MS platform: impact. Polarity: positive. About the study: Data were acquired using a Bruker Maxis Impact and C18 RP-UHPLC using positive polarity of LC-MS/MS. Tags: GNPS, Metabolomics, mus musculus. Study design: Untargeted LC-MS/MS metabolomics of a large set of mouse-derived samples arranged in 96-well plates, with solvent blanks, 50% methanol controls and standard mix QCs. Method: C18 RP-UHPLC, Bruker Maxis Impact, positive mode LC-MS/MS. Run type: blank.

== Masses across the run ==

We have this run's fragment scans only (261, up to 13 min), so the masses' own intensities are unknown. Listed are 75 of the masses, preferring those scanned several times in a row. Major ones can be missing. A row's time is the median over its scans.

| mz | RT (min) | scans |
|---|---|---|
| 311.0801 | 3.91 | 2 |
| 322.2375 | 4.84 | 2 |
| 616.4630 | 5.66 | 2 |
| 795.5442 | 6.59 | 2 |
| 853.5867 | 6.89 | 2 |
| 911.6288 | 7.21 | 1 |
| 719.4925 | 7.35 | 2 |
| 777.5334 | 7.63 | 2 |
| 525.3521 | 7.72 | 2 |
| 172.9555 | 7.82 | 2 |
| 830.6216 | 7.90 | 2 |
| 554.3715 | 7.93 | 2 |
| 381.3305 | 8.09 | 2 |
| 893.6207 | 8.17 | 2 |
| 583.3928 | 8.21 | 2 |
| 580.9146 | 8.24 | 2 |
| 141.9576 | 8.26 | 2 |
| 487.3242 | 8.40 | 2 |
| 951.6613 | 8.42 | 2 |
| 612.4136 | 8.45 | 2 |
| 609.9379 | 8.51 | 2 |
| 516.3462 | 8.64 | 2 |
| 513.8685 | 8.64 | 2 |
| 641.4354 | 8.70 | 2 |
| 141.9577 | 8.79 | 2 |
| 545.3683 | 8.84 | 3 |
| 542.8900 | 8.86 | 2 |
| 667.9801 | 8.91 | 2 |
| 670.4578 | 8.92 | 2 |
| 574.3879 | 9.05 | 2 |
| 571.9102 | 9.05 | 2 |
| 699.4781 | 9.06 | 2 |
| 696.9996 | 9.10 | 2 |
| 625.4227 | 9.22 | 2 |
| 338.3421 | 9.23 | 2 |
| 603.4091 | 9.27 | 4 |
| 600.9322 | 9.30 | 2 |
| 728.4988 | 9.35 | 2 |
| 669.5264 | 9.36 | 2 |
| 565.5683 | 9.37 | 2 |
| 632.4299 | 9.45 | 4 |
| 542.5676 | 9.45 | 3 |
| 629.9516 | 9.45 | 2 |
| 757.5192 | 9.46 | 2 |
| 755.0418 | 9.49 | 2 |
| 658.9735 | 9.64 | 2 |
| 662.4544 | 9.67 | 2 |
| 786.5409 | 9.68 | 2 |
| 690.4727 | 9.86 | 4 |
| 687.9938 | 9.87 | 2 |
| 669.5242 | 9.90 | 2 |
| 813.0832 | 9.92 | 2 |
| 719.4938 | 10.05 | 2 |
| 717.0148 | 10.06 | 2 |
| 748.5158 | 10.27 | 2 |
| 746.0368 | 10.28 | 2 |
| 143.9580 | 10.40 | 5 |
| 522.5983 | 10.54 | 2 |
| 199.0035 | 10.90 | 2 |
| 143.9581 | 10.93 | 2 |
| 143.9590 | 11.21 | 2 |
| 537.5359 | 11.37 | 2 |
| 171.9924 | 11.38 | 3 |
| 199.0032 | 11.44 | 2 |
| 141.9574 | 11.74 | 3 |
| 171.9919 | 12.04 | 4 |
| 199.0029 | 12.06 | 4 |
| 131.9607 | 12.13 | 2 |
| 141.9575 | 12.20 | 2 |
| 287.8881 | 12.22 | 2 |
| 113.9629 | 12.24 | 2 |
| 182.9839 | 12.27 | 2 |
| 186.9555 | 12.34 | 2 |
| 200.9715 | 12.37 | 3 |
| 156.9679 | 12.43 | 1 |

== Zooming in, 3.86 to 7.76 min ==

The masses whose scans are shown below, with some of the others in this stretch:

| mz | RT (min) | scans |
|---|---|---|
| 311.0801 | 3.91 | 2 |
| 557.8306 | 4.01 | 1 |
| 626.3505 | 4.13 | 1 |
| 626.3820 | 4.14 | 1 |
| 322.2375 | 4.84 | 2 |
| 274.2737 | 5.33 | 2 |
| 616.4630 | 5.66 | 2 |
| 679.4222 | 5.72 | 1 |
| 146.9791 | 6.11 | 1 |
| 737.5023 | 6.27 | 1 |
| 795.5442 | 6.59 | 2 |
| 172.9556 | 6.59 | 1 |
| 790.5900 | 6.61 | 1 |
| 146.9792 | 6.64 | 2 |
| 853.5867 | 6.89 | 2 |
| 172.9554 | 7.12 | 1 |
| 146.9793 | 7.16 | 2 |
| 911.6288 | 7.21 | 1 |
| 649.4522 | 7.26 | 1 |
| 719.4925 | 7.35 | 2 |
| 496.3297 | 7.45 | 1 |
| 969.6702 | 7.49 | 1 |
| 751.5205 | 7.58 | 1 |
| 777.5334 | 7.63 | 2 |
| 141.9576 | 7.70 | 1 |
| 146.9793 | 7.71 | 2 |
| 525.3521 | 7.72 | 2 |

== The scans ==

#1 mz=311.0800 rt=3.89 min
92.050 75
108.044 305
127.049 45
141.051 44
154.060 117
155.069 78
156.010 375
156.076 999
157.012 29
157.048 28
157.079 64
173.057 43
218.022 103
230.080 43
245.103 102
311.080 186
[M+H]+ of C12H14N4O4S, probably Sulfadimethoxine, COc1cc(NS(=O)(=O)c2ccc(N)cc2)nc(OC)n1.
Candidates for C12H14N4O4S [M+H]+, with the chance of each: Sulfadimethoxine, COc1cc(NS(=O)(=O)c2ccc(N)cc2)nc(OC)n1 (79%); sulphamoprine, COc1cc(OC)nc(NS(=O)(=O)c2ccc(N)cc2)n1 (9%); Sulfadoxine, COc1ncnc(NS(=O)(=O)c2ccc(N)cc2)c1OC (5%); not listed (7%)
Peaks: 311.080: precursor; 245.103: C12H13N4O2+; 218.022: C6H8N3O4S+ (*S(=O)(=O)Nc1cc(OC)nc(OC)n1); 156.076: C6H10N3O2+ (*Nc1cc(OC)nc(OC)n1); 156.010: C6H6NO2S+ (*S(=O)(=O)c1ccc(N)cc1); 154.060: C6H8N3O2+ (*Nc1cc(OC)nc(OC)n1); 127.049: C5H7N2O2+; 108.044: C6H6NO+; 92.050: C6H6N+ (*c1ccc(N)cc1)

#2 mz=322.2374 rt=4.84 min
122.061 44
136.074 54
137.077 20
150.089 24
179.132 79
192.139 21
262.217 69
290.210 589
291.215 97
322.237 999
[M+H]+ of C19H31NO3; a weak lead is methyl 12-(5-hydroxy-6-methyl-2-pyridinyl)dodecanoate, COC(=O)CCCCCCCCCCCc1ccc(O)c(C)n1 or something close to it.
Candidates for C19H31NO3 [M+H]+, with the chance of each: methyl 12-(5-hydroxy-6-methyl-2-pyridinyl)dodecanoate, COC(=O)CCCCCCCCCCCc1ccc(O)c(C)n1 (27%); not listed (73%)
Peaks: 322.237: precursor; 290.210: C18H28NO2+; 262.217: C17H28NO+; 122.061: C7H8NO+

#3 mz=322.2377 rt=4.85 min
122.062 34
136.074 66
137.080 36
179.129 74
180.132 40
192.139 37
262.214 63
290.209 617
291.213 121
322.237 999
Likely formula C19H31NO3 ([M+H]+, ion C19H32NO3+). This scan alone may not settle the call.
Candidates for C19H31NO3 [M+H]+, with the chance of each: Penicolinate D, COC(=O)c1ccc(CCCCCCCCCCC(C)O)cn1 (9%); CCCCCCCCC1CCC(O)c2[nH]c(C)c(OC)c(=O)c21 (3%); not listed (88%)
Peaks: 322.237: precursor; 290.209: C18H28NO2+; 192.139: C12H18NO+; 179.129: C11H17NO+•

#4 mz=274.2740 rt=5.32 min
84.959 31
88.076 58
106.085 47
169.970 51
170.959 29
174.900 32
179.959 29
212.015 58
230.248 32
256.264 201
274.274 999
[M+H]+ of C16H35NO2; a weak lead is Lauryldiethanolamine, CCCCCCCCCCCCN(CCO)CCO or something close to it.
Peaks: 274.274: precursor; 256.264: C16H34NO+; 230.248: C14H32NO+; 106.085: C4H12NO2+; 88.076: C4H10NO+

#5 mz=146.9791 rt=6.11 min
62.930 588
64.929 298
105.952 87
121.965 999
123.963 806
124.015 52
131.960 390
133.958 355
Reads as inorganic or metal-containing ion.

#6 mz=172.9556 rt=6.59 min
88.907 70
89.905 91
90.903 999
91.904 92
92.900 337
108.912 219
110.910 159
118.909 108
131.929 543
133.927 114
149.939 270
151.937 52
Reads as inorganic or metal-containing ion.

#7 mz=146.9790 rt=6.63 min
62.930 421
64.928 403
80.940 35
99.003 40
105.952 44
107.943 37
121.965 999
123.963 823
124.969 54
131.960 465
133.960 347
Reads as inorganic or metal-containing ion.

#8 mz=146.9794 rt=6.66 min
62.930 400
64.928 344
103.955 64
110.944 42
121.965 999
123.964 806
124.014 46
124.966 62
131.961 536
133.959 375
Reads as inorganic or metal-containing ion.

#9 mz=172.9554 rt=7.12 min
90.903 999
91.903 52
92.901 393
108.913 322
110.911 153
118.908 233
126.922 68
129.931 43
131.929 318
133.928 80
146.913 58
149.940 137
Reads as inorganic or metal-containing ion.

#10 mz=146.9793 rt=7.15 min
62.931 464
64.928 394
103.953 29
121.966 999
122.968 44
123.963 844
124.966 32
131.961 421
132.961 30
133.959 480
Reads as inorganic or metal-containing ion.

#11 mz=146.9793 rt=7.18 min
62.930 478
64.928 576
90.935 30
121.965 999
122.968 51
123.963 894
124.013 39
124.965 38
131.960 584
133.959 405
Reads as inorganic or metal-containing ion.

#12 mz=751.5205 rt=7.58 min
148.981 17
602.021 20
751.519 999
Tentative composition C37H76NaO13+. This ion alone may not settle the call.

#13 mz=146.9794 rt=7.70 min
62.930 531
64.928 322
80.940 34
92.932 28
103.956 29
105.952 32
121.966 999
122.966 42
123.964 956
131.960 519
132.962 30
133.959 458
Reads as inorganic or metal-containing ion.

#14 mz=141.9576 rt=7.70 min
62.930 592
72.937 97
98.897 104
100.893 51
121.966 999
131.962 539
Reads as inorganic or metal-containing ion.

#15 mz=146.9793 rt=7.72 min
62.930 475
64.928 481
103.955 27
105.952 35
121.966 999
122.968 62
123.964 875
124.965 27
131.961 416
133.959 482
Reads as inorganic or metal-containing ion.

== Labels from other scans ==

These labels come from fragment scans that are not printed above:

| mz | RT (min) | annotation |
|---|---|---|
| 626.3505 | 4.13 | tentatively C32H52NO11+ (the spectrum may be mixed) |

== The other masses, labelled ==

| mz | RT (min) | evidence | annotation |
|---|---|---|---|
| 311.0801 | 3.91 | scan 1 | likely Sulfadimethoxine, C12H14N4O4S [M+H]+, often an added standard |
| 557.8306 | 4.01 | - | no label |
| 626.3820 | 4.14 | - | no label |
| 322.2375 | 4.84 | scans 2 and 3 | tentatively methyl 12-(5-hydroxy-6-methyl-2-pyridinyl)dodecanoate or an isomer, C19H31NO3 [M+H]+ |
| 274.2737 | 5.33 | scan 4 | tentatively Lauryldiethanolamine or an isomer, C16H35NO2 [M+H]+, usually a lab contaminant |
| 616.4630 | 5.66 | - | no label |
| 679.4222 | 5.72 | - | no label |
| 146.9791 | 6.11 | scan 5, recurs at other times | probably an inorganic or metal-containing ion (perhaps background, or a peak's tail) |
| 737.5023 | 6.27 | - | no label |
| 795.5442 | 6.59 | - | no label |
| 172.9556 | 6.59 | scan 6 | probably an inorganic or metal-containing ion |
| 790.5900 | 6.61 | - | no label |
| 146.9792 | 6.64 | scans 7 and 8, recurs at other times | probably an inorganic or metal-containing ion (perhaps background, or a peak's tail) |
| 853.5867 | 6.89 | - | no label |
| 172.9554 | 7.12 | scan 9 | probably an inorganic or metal-containing ion |
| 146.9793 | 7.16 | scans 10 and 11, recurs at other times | probably an inorganic or metal-containing ion (perhaps background, or a peak's tail) |
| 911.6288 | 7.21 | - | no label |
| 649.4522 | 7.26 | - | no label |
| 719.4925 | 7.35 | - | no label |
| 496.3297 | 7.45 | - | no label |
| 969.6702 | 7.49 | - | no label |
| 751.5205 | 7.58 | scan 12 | tentatively C37H76NaO13+ |
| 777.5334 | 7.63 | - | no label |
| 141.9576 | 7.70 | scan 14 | probably an inorganic or metal-containing ion |
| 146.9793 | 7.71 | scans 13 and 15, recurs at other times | probably an inorganic or metal-containing ion (perhaps background, or a peak's tail) |
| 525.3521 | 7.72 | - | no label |